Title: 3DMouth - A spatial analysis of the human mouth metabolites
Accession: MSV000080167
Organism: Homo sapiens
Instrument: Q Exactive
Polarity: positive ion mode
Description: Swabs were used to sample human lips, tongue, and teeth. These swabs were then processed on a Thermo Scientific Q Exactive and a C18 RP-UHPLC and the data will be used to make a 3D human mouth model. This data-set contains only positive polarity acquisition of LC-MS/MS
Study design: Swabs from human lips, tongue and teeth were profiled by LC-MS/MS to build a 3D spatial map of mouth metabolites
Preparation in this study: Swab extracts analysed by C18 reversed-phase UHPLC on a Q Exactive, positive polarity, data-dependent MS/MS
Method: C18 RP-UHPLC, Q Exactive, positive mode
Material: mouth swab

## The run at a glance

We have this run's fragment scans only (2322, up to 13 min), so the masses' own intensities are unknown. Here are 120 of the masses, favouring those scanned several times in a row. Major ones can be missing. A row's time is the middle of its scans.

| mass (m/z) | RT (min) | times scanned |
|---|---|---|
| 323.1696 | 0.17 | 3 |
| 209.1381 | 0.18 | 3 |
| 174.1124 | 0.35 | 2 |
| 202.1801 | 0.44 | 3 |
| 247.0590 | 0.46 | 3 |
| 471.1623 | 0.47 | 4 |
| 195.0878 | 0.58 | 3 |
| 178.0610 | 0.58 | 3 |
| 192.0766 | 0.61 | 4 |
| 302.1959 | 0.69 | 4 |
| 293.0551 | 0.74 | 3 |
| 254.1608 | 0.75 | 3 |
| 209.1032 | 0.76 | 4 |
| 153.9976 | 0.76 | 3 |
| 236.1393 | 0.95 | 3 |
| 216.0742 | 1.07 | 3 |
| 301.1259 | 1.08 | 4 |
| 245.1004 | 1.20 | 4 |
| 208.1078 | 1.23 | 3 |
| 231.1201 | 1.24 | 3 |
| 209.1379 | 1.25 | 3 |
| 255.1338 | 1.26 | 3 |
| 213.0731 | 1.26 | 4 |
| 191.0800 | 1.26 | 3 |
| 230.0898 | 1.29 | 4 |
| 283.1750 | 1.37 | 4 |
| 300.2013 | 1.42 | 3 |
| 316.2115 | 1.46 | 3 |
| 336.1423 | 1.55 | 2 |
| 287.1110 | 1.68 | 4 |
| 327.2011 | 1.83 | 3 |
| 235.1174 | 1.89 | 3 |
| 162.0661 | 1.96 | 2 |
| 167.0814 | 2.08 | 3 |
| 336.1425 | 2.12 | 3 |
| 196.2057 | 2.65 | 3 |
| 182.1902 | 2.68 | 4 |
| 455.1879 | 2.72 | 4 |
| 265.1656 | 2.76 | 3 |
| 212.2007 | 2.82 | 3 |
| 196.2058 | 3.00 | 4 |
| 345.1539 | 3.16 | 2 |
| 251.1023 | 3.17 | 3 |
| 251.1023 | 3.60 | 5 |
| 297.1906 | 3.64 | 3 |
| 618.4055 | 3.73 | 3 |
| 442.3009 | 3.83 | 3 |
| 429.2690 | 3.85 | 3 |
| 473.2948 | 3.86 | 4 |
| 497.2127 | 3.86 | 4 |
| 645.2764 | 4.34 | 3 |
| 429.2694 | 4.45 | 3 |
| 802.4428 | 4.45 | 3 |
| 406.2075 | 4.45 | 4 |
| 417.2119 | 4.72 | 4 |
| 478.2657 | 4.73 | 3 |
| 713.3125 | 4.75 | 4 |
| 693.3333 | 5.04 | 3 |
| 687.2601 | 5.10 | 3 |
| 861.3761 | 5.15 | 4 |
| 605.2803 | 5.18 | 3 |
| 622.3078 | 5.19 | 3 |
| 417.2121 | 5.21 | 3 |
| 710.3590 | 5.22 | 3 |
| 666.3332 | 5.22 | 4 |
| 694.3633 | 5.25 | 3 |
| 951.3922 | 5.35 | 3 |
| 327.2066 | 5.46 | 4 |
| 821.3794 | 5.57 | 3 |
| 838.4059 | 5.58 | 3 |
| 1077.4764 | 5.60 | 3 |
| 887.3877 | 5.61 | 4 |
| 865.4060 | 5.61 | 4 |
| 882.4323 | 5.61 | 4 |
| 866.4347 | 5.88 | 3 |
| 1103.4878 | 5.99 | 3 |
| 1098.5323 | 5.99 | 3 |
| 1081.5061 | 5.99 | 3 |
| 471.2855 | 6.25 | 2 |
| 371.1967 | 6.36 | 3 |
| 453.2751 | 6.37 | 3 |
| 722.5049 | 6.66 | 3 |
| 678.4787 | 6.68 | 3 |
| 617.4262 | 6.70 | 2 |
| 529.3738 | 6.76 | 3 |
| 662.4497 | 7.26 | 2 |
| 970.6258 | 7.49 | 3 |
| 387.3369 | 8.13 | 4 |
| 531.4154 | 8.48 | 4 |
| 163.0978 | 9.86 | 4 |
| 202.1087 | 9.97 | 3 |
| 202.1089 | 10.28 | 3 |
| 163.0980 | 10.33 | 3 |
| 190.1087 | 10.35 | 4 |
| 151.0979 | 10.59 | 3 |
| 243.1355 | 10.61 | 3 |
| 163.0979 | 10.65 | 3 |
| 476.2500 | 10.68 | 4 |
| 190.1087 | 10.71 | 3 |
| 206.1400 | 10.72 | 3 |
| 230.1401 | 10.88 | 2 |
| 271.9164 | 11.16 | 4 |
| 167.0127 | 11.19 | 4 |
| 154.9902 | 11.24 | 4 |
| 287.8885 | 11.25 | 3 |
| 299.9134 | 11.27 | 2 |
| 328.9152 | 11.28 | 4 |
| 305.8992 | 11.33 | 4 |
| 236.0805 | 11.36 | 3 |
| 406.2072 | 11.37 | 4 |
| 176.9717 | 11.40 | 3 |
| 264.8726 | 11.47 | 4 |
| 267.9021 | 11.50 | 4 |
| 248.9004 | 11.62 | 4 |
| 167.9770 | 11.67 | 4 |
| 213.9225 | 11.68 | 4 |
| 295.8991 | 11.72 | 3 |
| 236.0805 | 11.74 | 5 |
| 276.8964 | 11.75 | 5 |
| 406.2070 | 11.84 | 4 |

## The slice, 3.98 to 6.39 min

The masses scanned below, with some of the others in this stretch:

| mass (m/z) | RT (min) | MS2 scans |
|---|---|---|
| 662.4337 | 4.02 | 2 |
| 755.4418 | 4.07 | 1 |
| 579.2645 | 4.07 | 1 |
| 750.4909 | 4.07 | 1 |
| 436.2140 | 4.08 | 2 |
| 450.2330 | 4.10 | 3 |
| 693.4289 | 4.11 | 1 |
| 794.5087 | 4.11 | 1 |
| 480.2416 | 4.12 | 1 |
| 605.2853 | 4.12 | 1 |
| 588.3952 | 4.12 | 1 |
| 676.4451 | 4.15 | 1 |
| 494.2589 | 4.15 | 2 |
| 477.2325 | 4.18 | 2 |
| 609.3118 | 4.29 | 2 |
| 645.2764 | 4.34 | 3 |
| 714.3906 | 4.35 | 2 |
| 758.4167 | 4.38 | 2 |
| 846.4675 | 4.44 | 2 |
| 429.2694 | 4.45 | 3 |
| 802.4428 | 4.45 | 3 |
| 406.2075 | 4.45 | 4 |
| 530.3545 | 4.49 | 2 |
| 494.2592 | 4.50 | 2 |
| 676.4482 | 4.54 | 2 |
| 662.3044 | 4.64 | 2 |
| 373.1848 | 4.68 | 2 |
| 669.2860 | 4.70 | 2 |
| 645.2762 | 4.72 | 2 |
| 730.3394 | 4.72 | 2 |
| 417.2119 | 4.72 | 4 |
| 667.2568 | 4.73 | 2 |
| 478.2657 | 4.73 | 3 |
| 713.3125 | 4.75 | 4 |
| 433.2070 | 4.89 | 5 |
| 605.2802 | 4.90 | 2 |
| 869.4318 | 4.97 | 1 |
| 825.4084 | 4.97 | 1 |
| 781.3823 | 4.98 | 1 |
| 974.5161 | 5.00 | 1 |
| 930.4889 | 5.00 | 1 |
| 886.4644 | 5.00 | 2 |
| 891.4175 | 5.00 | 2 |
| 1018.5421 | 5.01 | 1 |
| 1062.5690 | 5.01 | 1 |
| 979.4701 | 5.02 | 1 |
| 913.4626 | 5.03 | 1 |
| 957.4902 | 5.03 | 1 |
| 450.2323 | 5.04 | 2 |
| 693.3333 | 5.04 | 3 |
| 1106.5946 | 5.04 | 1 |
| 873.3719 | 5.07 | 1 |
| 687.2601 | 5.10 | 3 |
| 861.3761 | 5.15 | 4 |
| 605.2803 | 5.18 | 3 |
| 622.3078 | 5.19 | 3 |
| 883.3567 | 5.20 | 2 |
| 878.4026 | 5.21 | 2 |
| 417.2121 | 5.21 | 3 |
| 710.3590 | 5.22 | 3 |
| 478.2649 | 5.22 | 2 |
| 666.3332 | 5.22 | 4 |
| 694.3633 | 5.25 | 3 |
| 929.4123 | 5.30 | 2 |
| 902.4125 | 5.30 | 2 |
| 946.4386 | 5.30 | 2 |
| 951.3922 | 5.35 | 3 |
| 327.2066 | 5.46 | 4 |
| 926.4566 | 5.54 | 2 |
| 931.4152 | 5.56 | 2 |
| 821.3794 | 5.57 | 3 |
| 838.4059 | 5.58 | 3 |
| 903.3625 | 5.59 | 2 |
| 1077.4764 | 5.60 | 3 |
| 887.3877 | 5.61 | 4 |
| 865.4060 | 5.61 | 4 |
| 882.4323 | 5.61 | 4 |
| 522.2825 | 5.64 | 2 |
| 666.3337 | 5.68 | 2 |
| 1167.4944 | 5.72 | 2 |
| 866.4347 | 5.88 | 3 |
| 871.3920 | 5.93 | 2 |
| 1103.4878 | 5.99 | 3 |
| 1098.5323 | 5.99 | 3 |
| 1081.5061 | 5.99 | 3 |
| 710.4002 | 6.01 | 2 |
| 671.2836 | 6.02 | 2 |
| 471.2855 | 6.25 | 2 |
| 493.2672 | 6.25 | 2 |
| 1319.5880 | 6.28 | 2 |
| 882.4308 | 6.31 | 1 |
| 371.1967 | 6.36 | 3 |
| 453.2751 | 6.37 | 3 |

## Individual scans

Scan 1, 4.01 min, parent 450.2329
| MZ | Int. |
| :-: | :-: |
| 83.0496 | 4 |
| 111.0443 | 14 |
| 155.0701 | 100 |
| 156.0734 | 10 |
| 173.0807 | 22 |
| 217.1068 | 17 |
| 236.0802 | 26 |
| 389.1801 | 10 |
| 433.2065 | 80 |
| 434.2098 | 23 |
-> Likely 1,4,7,14,17,20-hexaoxacyclohexacosane-8,13,21,26-tetrone, O=C1CCCCC(=O)OCCOCCOC(=O)CCCCC(=O)OCCOCCO1 (C20H32O10, [M+NH4]+). Estimated probability 0.74.
Structure candidates for C20H32O10 [M+NH4]+, most likely first: 0.74 1,4,7,14,17,20-hexaoxacyclohexacosane-8,13,21,26-tetrone, O=C1CCCCC(=O)OCCOCCOC(=O)CCCCC(=O)OCCOCCO1 | 0.26 something else
Peak assignments: m/z 83.0496 C5H7O+ | m/z 111.0443 C6H7O2+ | m/z 173.0807 C8H13O4+ | m/z 217.1068 C10H17O5+ | m/z 389.1801 C18H29O9+ | m/z 433.2065 C20H33O10+

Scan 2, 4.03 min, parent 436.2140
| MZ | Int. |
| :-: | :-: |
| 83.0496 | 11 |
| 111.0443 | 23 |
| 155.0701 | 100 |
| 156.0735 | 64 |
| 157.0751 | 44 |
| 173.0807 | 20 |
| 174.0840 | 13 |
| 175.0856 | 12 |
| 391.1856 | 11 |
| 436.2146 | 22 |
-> Likely magnesium adduct ion: MgC16H34N3O9+. Estimated probability 0.76.

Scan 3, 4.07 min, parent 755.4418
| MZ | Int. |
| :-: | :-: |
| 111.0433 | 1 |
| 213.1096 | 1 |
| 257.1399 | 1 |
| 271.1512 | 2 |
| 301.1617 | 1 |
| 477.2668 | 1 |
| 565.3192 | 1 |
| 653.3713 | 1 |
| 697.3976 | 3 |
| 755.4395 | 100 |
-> Likely formula C34H68O16 ([M+Na]+, ion C34H68NaO16+). Estimated probability 0.71.
Structure candidates for C34H68O16 [M+Na]+, most likely first: 0.41 C=CCOCCOCCOCCOCCOCCOCCOCCOCCOCCOCCOCCOCCOCCOCCOCCOC | 0.03 C=COCCCOCCOCCOCCOCCOCCOCCOCCOCCOCCOCCOCCOCCOCCOCCOC | 0.56 something else
Peak assignments: m/z 213.1096 C9H18NaO4+ | m/z 257.1399 C13H21O5+ | m/z 271.1512 C12H24NaO5+ | m/z 301.1617 C13H26NaO6+ | m/z 477.2668 C21H42NaO10+ | m/z 565.3192 C25H50NaO12+ | m/z 653.3713 C29H58NaO14+ | m/z 697.3976 C31H62NaO15+ | m/z 755.4395 precursor

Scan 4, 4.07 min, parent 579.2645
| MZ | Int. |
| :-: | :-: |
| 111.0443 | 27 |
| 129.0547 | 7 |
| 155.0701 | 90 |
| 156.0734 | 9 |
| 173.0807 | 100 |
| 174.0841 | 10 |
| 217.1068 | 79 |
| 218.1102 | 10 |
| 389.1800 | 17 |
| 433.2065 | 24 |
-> Likely formula C26H42O14 ([M+H]+, ion C26H43O14+). Estimated probability 0.72.
Structure candidates for C26H42O14 [M+H]+, most likely first: 0.18 O=C(O)CCCCC(=O)OCCOCCOC(=O)CCCCC(=O)OCCOCCOC(=O)CCCCC(=O)O (in silico) | 0.82 something else
Peak assignments: m/z 111.0443 C6H7O2+ | m/z 129.0547 C6H9O3+ | m/z 173.0807 C8H13O4+ | m/z 217.1068 C10H17O5+ | m/z 389.1800 C18H29O9+ | m/z 433.2065 C20H33O10+

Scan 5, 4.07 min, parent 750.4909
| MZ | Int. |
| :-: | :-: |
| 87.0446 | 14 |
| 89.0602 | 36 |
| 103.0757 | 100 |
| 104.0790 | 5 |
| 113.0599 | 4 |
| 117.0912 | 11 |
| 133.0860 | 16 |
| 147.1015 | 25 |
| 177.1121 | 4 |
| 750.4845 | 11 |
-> Elutes with scan 3, and the two masses fit one molecule, C34H68O16, as [M+Na]+ there and [M+NH4]+ here. Going by this scan only: Low-mass fragments fit 89.0602 C4H9O2+, 87.0446 C4H7O2+. Commonly read as 89.0602 (polyethylene glycol unit), though other structures fit. Candidate ion formulas, none certain: C38H73NO11P+ 0.16.

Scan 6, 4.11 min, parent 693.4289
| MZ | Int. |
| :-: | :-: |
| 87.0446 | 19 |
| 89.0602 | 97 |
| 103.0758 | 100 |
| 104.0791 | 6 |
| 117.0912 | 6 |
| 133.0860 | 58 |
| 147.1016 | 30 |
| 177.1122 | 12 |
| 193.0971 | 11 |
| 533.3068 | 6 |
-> Likely formula C31H64O16 ([M+H]+, ion C31H65O16+). Estimated probability 0.74.
Structure candidates for C31H64O16 [M+H]+, most likely first: 0.42 COCCOCCOCCOCCOCCOCCOCCOCCOCCOCCOCCOCCOCCOCCOCCO | 0.58 something else
Peak assignments: m/z 87.0446 C4H7O2+ | m/z 89.0602 C4H9O2+ | m/z 103.0758 C5H11O2+ | m/z 117.0912 C6H13O2+ | m/z 147.1016 C7H15O3+ | m/z 177.1122 C8H17O4+

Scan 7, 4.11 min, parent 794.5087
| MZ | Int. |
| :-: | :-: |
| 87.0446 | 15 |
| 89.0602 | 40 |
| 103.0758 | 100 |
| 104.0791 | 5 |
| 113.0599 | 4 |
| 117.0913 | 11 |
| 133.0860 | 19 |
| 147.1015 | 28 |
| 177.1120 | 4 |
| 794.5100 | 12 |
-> Ion formula probably C36H76NO17+. Estimated probability 0.78.
Structure candidates for C36H72O17 [M+NH4]+, most likely first: 0.39 C=CCOCCOCCOCCOCCOCCOCCOCCOCCOCCOCCOCCOCCOCCOCCOCCOCCOC | 0.06 C=COCCCOCCOCCOCCOCCOCCOCCOCCOCCOCCOCCOCCOCCOCCOCCOCCOC | 0.55 something else
Peak assignments: m/z 87.0446 C4H7O2+ | m/z 89.0602 C4H9O2+ | m/z 103.0758 C5H11O2+ | m/z 113.0599 C6H9O2+ | m/z 117.0913 C6H13O2+ | m/z 147.1015 C7H15O3+ | m/z 177.1120 C8H17O4+ | m/z 794.5100 precursor

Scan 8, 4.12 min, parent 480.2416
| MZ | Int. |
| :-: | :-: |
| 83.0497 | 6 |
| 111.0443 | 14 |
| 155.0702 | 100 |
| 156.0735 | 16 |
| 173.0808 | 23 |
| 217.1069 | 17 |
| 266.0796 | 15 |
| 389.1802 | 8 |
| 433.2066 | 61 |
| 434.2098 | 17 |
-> Ion formula probably C21H38NO11+. Estimated probability 0.60.
Peak assignments: m/z 83.0497 C5H7O+ | m/z 111.0443 C6H7O2+ | m/z 173.0808 C8H13O4+ | m/z 217.1069 C10H17O5+ | m/z 389.1802 C18H29O9+ | m/z 433.2066 C20H33O10+

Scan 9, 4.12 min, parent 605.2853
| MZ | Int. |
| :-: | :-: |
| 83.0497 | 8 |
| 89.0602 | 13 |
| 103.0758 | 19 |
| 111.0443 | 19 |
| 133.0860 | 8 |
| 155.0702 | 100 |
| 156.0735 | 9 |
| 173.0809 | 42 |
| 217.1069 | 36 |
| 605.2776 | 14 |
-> Low-mass fragments fit 89.0602 C4H9O2+, 83.0497 C5H7O+.

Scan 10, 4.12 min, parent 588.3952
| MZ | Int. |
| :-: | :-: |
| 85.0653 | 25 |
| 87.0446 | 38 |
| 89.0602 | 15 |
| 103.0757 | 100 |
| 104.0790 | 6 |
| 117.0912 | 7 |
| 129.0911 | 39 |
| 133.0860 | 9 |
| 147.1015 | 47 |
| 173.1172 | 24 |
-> Likely formula C27H54O12 ([M+NH4]+, ion C27H58NO12+). Estimated probability 0.88.
Peak assignments: m/z 85.0653 C5H9O+ | m/z 87.0446 C4H7O2+ | m/z 89.0602 C4H9O2+ | m/z 103.0757 C5H11O2+ | m/z 117.0912 C6H13O2+ | m/z 129.0911 C7H13O2+ | m/z 147.1015 C7H15O3+ | m/z 173.1172 C9H17O3+

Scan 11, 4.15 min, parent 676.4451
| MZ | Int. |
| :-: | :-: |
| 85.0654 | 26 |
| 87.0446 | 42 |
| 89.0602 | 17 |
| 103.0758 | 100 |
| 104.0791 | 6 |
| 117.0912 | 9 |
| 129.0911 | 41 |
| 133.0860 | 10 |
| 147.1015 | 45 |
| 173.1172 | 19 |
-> Likely formula C31H62O14 ([M+NH4]+, ion C31H66NO14+). Estimated probability 0.89.
Peak assignments: m/z 85.0654 C5H9O+ | m/z 87.0446 C4H7O2+ | m/z 89.0602 C4H9O2+ | m/z 103.0758 C5H11O2+ | m/z 117.0912 C6H13O2+ | m/z 129.0911 C7H13O2+ | m/z 147.1015 C7H15O3+ | m/z 173.1172 C9H17O3+

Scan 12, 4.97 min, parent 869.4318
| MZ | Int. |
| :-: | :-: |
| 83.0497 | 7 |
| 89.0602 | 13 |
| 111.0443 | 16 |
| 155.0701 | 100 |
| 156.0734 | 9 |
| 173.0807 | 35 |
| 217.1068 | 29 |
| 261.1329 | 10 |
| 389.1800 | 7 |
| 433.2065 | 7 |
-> Ion formula probably C40H69O20+. This ion alone may not settle the call. Estimated probability 0.54.
Peak assignments: m/z 83.0497 C5H7O+ | m/z 89.0602 C4H9O2+ | m/z 111.0443 C6H7O2+ | m/z 173.0807 C8H13O4+ | m/z 217.1068 C10H17O5+ | m/z 261.1329 C12H21O6+ | m/z 389.1800 C18H29O9+ | m/z 433.2065 C20H33O10+

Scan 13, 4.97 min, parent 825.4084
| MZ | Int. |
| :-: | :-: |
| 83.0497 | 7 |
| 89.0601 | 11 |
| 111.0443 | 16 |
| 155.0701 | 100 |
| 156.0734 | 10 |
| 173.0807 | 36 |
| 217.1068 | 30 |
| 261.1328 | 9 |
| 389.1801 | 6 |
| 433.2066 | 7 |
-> Low-mass fragments fit 89.0601 C4H9O2+, 83.0497 C5H7O+.

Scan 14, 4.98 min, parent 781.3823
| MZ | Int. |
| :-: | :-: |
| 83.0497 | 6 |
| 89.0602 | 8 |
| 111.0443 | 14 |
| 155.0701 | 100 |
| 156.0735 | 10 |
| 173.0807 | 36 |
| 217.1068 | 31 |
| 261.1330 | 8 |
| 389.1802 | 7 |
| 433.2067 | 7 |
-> Low-mass fragments fit 89.0602 C4H9O2+, 83.0497 C5H7O+.

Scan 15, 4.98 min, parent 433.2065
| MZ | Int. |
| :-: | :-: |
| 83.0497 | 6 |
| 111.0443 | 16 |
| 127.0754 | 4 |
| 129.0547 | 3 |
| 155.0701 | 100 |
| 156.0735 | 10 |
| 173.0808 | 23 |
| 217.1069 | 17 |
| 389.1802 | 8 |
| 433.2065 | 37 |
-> Tentatively 1,4,7,14,17,20-hexaoxacyclohexacosane-8,13,21,26-tetrone, O=C1CCCCC(=O)OCCOCCOC(=O)CCCCC(=O)OCCOCCO1 (C20H32O10, [M+H]+). Estimated probability 0.67. Class: Carboxylic acids and derivatives.
Structure candidates for C20H32O10 [M+H]+, most likely first: 0.67 1,4,7,14,17,20-hexaoxacyclohexacosane-8,13,21,26-tetrone, O=C1CCCCC(=O)OCCOCCOC(=O)CCCCC(=O)OCCOCCO1 | 0.33 something else
Peak assignments: m/z 83.0497 C5H7O+ | m/z 111.0443 C6H7O2+ | m/z 127.0754 C7H11O2+ | m/z 173.0808 C8H13O4+ | m/z 217.1069 C10H17O5+ | m/z 389.1802 C18H29O9+ | m/z 433.2065 precursor

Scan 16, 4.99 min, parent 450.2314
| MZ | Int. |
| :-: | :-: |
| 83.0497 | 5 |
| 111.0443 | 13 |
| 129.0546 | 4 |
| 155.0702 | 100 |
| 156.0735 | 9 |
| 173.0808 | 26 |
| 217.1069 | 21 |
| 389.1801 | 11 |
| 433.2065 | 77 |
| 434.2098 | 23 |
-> Likely 1,4,7,14,17,20-hexaoxacyclohexacosane-8,13,21,26-tetrone, O=C1CCCCC(=O)OCCOCCOC(=O)CCCCC(=O)OCCOCCO1 (C20H32O10, [M+NH4]+). Estimated probability 0.74.
Structure candidates for C20H32O10 [M+NH4]+, most likely first: 0.74 1,4,7,14,17,20-hexaoxacyclohexacosane-8,13,21,26-tetrone, O=C1CCCCC(=O)OCCOCCOC(=O)CCCCC(=O)OCCOCCO1 | 0.26 something else
Peak assignments: m/z 83.0497 C5H7O+ | m/z 111.0443 C6H7O2+ | m/z 129.0546 C6H9O3+ | m/z 173.0808 C8H13O4+ | m/z 217.1069 C10H17O5+ | m/z 389.1801 C18H29O9+ | m/z 433.2065 C20H33O10+

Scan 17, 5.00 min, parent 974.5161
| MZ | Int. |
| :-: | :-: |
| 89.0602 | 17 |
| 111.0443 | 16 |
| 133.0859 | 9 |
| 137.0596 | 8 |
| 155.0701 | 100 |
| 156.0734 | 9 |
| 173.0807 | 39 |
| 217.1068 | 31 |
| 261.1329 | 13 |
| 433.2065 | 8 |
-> Ion formula probably C44H80NO22+. Estimated probability 0.85.
Peak assignments: m/z 89.0602 C4H9O2+ | m/z 111.0443 C6H7O2+ | m/z 137.0596 C8H9O2+ | m/z 173.0807 C8H13O4+ | m/z 217.1068 C10H17O5+ | m/z 261.1329 C12H21O6+ | m/z 433.2065 C20H33O10+

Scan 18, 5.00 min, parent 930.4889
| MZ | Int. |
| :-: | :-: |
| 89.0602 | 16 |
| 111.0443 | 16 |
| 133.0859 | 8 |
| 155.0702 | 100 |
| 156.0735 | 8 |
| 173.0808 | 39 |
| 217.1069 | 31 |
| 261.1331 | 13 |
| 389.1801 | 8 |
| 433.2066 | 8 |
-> Ion formula probably C42H76NO21+. Estimated probability 0.58.
Peak assignments: m/z 89.0602 C4H9O2+ | m/z 111.0443 C6H7O2+ | m/z 173.0808 C8H13O4+ | m/z 217.1069 C10H17O5+ | m/z 261.1331 C12H21O6+ | m/z 389.1801 C18H29O9+ | m/z 433.2066 C20H33O10+

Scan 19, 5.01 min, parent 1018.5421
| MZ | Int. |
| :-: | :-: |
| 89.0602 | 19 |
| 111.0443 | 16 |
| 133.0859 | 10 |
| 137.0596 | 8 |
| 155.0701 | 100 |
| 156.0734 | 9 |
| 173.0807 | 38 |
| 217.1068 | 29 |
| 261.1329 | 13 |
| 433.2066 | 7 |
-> Ion formula probably C46H84NO23+. Estimated probability 0.58.
Peak assignments: m/z 89.0602 C4H9O2+ | m/z 111.0443 C6H7O2+ | m/z 137.0596 C8H9O2+ | m/z 173.0807 C8H13O4+ | m/z 217.1068 C10H17O5+ | m/z 261.1329 C12H21O6+ | m/z 433.2066 C20H33O10+

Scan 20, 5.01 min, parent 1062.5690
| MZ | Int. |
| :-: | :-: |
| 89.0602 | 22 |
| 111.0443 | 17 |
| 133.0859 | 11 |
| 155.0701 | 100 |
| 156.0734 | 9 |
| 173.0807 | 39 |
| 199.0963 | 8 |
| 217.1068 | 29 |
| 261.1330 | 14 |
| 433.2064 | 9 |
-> Low-mass fragments fit 89.0602 C4H9O2+. Commonly read as 89.0602 (polyethylene glycol unit), though other structures fit.

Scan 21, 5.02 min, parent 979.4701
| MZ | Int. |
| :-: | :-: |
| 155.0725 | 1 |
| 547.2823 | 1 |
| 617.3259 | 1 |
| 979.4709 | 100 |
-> Ion formula probably C44H76NaO22+. This ion alone may not settle the call.

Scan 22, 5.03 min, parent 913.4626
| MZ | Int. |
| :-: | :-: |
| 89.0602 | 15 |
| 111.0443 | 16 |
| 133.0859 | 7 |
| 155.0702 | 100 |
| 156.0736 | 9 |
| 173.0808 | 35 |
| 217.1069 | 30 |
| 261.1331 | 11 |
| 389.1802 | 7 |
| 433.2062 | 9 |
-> Low-mass fragments fit 89.0602 C4H9O2+. Commonly read as 89.0602 (polyethylene glycol unit), though other structures fit.

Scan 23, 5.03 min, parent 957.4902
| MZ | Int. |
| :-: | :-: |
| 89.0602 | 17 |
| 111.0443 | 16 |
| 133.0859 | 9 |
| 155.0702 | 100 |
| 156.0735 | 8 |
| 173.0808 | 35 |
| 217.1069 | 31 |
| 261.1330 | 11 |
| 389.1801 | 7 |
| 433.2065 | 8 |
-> Ion formula probably C44H77O22+. This ion alone may not settle the call. Estimated probability 0.79.
Peak assignments: m/z 89.0602 C4H9O2+ | m/z 111.0443 C6H7O2+ | m/z 173.0808 C8H13O4+ | m/z 217.1069 C10H17O5+ | m/z 261.1330 C12H21O6+ | m/z 389.1801 C18H29O9+ | m/z 433.2065 C20H33O10+

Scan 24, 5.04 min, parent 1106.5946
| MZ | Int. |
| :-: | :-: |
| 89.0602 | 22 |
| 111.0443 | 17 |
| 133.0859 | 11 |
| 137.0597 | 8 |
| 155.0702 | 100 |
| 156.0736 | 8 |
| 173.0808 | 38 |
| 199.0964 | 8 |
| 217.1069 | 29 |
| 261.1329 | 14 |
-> Likely formula C50H88O25 ([M+NH4]+, ion C50H92NO25+). Estimated probability 0.77.
Peak assignments: m/z 89.0602 C4H9O2+ | m/z 111.0443 C6H7O2+ | m/z 137.0597 C8H9O2+ | m/z 173.0808 C8H13O4+ | m/z 199.0964 C10H15O4+ | m/z 217.1069 C10H17O5+ | m/z 261.1329 C12H21O6+

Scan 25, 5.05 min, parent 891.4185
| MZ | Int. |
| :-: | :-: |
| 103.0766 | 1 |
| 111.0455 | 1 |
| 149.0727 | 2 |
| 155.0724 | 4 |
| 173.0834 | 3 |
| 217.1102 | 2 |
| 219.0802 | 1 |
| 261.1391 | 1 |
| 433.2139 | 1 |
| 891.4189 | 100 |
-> Ion formula probably C40H68NaO20+. This ion alone may not settle the call.

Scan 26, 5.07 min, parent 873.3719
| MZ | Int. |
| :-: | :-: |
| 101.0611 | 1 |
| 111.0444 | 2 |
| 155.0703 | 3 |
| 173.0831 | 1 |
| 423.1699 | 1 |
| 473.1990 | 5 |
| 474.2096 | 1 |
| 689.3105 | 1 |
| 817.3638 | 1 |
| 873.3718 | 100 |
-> Ion formula probably C39H62NaO20+. This ion alone may not settle the call. Estimated probability 0.81.
Peak assignments: m/z 111.0444 C6H7O2+ | m/z 423.1699 C14H31O14+ | m/z 873.3718 precursor

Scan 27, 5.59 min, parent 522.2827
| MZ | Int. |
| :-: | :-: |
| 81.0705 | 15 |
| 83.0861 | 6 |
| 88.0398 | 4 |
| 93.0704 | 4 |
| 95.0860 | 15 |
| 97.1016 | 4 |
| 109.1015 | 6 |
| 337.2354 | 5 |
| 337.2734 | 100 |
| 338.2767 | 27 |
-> Composition C24H45NO9P+; not identified further. Estimated probability 0.99.
Peak assignments: m/z 81.0705 C6H9+ | m/z 83.0861 C6H11+ | m/z 88.0398 C3H6NO2+ | m/z 95.0860 C7H11+ | m/z 97.1016 C7H13+ | m/z 109.1015 C8H13+ | m/z 337.2734 C21H37O3+

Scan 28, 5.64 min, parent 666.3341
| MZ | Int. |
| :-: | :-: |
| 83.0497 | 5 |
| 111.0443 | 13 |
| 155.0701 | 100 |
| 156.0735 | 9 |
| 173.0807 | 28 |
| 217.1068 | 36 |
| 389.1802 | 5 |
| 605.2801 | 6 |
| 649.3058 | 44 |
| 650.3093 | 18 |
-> Likely formula C30H48O15 ([M+NH4]+, ion C30H52NO15+). Estimated probability 0.96. Class: Carboxylic acids and derivatives.
Structure candidates for C30H48O15 [M+NH4]+, most likely first: 0.21 O=C1CCCCC(=O)OCCOCCOC(=O)CCCCC(=O)OCCOCCOC(=O)CCCCC(=O)OCCOCCO1 (in silico) | 0.79 something else
Peak assignments: m/z 83.0497 C5H7O+ | m/z 111.0443 C6H7O2+ | m/z 173.0807 C8H13O4+ | m/z 217.1068 C10H17O5+ | m/z 389.1802 C18H29O9+ | m/z 605.2801 C28H45O14+ | m/z 649.3058 C30H49O15+

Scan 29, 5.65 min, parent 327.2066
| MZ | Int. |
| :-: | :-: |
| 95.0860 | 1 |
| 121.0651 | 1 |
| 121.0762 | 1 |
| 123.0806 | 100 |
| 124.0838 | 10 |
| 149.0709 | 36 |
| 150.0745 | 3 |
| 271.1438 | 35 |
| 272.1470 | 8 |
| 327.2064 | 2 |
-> Likely formula C20H26N2O2 ([M+H]+, ion C20H27N2O2+). Estimated probability 0.97. Class: Benzene and substituted derivatives.
Peak assignments: m/z 123.0806 C8H11O+ | m/z 149.0709 C8H9N2O+ | m/z 271.1438 C16H19N2O2+ | m/z 327.2064 precursor

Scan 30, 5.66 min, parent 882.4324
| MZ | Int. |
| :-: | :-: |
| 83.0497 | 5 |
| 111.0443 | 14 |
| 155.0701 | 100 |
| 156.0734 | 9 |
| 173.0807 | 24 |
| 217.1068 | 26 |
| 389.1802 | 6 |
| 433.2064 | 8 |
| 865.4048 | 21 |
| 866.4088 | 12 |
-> Likely formula C40H64O20 ([M+NH4]+, ion C40H68NO20+). Estimated probability 0.92.
Peak assignments: m/z 83.0497 C5H7O+ | m/z 111.0443 C6H7O2+ | m/z 173.0807 C8H13O4+ | m/z 217.1068 C10H17O5+ | m/z 389.1802 C18H29O9+ | m/z 433.2064 C20H33O10+ | m/z 865.4048 C40H65O20+ | m/z 866.4088 C39H64NO20+

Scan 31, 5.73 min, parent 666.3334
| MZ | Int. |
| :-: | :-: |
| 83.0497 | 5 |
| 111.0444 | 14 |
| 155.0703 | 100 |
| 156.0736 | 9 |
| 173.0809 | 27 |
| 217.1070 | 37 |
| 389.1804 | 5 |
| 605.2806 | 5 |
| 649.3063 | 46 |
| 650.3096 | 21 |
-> Likely formula C30H48O15 ([M+NH4]+, ion C30H52NO15+). Estimated probability 0.96.
Structure candidates for C30H48O15 [M+NH4]+, most likely first: 0.21 O=C1CCCCC(=O)OCCOCCOC(=O)CCCCC(=O)OCCOCCOC(=O)CCCCC(=O)OCCOCCO1 (in silico) | 0.79 something else
Peak assignments: m/z 83.0497 C5H7O+ | m/z 111.0444 C6H7O2+ | m/z 173.0809 C8H13O4+ | m/z 217.1070 C10H17O5+ | m/z 389.1804 C18H29O9+ | m/z 605.2806 C28H45O14+ | m/z 649.3063 C30H49O15+

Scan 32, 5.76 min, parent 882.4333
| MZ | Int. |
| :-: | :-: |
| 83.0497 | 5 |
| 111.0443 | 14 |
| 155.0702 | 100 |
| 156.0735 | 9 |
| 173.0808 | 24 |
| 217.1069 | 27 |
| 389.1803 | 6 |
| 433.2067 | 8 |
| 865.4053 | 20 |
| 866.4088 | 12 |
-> Likely formula C40H64O20 ([M+NH4]+, ion C40H68NO20+). Estimated probability 0.92.
Peak assignments: m/z 83.0497 C5H7O+ | m/z 111.0443 C6H7O2+ | m/z 173.0808 C8H13O4+ | m/z 217.1069 C10H17O5+ | m/z 389.1803 C18H29O9+ | m/z 433.2067 C20H33O10+ | m/z 865.4053 C40H65O20+ | m/z 866.4088 C39H64NO20+

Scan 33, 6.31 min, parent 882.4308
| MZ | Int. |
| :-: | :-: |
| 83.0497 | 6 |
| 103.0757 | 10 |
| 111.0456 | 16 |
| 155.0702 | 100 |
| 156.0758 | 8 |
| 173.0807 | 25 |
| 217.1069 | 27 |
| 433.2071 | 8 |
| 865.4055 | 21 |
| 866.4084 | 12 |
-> Likely formula C40H64O20 ([M+NH4]+, ion C40H68NO20+). Estimated probability 0.91.
Peak assignments: m/z 83.0497 C5H7O+ | m/z 103.0757 C5H11O2+ | m/z 173.0807 C8H13O4+ | m/z 217.1069 C10H17O5+ | m/z 433.2071 C20H33O10+ | m/z 865.4055 C40H65O20+ | m/z 866.4084 C39H64NO20+

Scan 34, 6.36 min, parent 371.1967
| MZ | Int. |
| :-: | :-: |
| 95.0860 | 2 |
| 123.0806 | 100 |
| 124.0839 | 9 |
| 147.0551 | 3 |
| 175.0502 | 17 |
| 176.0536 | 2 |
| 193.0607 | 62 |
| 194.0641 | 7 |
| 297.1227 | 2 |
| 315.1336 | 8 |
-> Likely formula C21H26N2O4 ([M+H]+, ion C21H27N2O4+). Estimated probability 0.92.
Peak assignments: m/z 123.0806 C8H11O+ | m/z 175.0502 C9H7N2O2+ | m/z 193.0607 C9H9N2O3+ | m/z 315.1336 C17H19N2O4+

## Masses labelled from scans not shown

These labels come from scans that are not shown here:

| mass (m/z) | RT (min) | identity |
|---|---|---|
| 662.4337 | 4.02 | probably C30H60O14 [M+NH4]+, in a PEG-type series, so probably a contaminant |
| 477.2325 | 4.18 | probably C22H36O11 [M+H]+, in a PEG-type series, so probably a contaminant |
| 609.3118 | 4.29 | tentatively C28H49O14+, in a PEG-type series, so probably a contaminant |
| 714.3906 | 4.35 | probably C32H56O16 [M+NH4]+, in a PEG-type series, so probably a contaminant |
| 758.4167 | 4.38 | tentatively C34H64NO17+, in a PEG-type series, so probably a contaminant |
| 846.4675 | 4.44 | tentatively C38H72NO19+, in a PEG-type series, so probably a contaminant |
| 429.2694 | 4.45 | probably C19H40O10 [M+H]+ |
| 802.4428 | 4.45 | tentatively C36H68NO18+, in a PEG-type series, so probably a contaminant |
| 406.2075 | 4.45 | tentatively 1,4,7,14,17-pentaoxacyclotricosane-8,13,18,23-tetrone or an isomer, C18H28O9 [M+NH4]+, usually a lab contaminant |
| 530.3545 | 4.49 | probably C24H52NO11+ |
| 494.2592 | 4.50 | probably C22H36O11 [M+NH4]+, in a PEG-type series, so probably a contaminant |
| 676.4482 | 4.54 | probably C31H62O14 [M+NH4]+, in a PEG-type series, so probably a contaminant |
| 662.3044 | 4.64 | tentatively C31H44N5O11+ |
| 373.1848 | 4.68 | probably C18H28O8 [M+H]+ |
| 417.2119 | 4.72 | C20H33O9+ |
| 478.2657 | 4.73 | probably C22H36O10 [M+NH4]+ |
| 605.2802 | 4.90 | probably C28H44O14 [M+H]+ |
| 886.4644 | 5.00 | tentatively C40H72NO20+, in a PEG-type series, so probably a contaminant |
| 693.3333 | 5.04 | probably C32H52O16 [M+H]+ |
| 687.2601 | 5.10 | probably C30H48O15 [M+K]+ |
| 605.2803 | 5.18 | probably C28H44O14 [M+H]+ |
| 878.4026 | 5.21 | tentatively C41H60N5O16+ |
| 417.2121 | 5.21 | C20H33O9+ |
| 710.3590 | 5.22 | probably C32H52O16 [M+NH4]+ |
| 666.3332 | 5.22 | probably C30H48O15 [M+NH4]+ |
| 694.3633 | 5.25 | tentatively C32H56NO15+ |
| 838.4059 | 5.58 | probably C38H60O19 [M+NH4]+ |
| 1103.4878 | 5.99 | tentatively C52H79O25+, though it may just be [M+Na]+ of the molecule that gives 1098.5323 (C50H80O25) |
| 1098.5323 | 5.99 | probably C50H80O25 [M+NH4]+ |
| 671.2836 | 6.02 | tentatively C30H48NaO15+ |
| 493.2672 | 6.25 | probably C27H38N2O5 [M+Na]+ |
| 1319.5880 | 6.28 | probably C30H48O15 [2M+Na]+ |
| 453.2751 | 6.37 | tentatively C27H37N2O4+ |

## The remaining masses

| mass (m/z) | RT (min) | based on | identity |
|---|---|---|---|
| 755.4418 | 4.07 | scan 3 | probably C34H68O16 [M+Na]+ |
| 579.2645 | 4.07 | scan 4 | probably C26H42O14 [M+H]+ |
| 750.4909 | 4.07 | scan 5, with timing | probably [M+NH4]+ of the molecule that gives 755.4418 (C34H68O16) |
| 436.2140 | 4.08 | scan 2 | probably a magnesium adduct ion |
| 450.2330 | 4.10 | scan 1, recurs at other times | likely 1,4,7,14,17,20-hexaoxacyclohexacosane-8,13,21,26-tetrone, C20H32O10 [M+NH4]+, usually a lab contaminant (perhaps background, or a peak's tail) |
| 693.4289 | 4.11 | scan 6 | probably C31H64O16 [M+H]+ |
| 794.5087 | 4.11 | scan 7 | tentatively C36H76NO17+, in a PEG-type series, so probably a contaminant |
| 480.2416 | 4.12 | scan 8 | tentatively C21H38NO11+ |
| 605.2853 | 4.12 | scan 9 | unknown |
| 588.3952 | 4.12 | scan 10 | probably C27H54O12 [M+NH4]+, in a PEG-type series, so probably a contaminant |
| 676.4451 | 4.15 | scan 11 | probably C31H62O14 [M+NH4]+, in a PEG-type series, so probably a contaminant |
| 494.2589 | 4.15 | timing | probably [M+NH4]+ of the molecule that gives 477.2325 (C22H36O11), in a PEG-type series, so probably a contaminant |
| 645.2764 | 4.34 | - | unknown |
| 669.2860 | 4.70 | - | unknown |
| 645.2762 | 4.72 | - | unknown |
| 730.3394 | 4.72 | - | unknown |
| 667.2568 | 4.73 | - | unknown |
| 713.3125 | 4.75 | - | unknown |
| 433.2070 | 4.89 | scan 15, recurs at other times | tentatively 1,4,7,14,17,20-hexaoxacyclohexacosane-8,13,21,26-tetrone, C20H32O10 [M+H]+, usually a lab contaminant (perhaps background, or a peak's tail) |
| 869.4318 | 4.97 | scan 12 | tentatively C40H69O20+, in a PEG-type series, so probably a contaminant |
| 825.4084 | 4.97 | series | probably a PEG-type polymer or detergent, in a series with steps of C2H4O |
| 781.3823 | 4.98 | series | probably a PEG-type polymer or detergent, in a series with steps of C2H4O |
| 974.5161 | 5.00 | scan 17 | tentatively C44H80NO22+, in a PEG-type series, so probably a contaminant |
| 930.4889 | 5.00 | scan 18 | tentatively C42H76NO21+, in a PEG-type series, so probably a contaminant |
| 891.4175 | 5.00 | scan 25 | tentatively C40H68NaO20+ |
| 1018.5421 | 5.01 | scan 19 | tentatively C46H84NO23+, in a PEG-type series, so probably a contaminant |
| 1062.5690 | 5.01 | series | probably a PEG-type polymer or detergent, in a series with steps of C2H4O |
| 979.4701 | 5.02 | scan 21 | tentatively C44H76NaO22+ |
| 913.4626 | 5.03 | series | probably a PEG-type polymer or detergent, in a series with steps of C2H4O |
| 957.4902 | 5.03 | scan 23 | tentatively C44H77O22+, in a PEG-type series, so probably a contaminant |
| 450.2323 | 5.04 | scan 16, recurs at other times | likely 1,4,7,14,17,20-hexaoxacyclohexacosane-8,13,21,26-tetrone, C20H32O10 [M+NH4]+, usually a lab contaminant (perhaps background, or a peak's tail) |
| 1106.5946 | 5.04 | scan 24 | probably C50H88O25 [M+NH4]+, in a PEG-type series, so probably a contaminant |
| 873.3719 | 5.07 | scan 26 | tentatively C39H62NaO20+ |
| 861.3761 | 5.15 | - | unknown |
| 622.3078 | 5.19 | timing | probably [M+NH4]+ of the molecule that gives 605.2803 (C28H44O14) |
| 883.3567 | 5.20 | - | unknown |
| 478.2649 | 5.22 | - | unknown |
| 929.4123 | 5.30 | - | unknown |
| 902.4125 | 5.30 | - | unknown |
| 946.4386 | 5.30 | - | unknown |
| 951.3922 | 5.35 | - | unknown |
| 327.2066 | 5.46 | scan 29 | probably C20H26N2O2 [M+H]+ |
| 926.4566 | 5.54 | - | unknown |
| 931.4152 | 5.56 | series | probably a PEG-type polymer or detergent, in a series with steps of C2H4O |
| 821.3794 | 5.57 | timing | probably [M+H]+ of the molecule that gives 838.4059 (C38H60O19) |
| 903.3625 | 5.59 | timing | probably [M+K]+ of the molecule that gives 882.4323 (C40H64O20) |
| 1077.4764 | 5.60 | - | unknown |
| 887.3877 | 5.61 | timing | probably [M+Na]+ of the molecule that gives 882.4323 (C40H64O20) |
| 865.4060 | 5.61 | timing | probably [M+H]+ of the molecule that gives 882.4323 (C40H64O20) |
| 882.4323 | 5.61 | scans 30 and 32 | probably C40H64O20 [M+NH4]+ |
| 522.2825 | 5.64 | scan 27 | C24H45NO9P+ |
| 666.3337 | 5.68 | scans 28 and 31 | probably C30H48O15 [M+NH4]+ |
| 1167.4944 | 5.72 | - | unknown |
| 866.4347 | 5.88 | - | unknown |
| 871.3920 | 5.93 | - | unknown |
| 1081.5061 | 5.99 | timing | probably [M+H]+ of the molecule that gives 1098.5323 (C50H80O25) |
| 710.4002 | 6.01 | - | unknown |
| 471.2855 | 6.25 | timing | probably [M+H]+ of the molecule that gives 493.2672 (C27H38N2O5) |
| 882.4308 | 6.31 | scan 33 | probably C40H64O20 [M+NH4]+ |
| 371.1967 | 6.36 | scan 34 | probably C21H26N2O4 [M+H]+ |

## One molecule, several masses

- At 4.07 min, 2 masses probably come from one molecule, C34H68O16: 755.4418 [M+Na]+ and 750.4909 [M+NH4]+.
- At 4.18 min, 2 masses probably come from one molecule, C22H36O11, in a PEG-type series, so probably a contaminant: 477.2325 [M+H]+ and 494.2589 [M+NH4]+.
- At 5.18 min, 2 masses probably come from one molecule, C28H44O14: 605.2803 [M+H]+ and 622.3078 [M+NH4]+.
- At 5.58 min, 2 masses probably come from one molecule, C38H60O19: 838.4059 [M+NH4]+ and 821.3794 [M+H]+.
- At 5.61 min, 4 masses probably come from one molecule, C40H64O20: 882.4323 [M+NH4]+, 865.4060 [M+H]+, 887.3877 [M+Na]+ and 903.3625 [M+K]+.
- At 5.99 min, 2 masses probably come from one molecule, C50H80O25: 1098.5323 [M+NH4]+ and 1081.5061 [M+H]+.
- At 6.25 min, 2 masses probably come from one molecule, C27H38N2O5: 493.2672 [M+Na]+ and 471.2855 [M+H]+.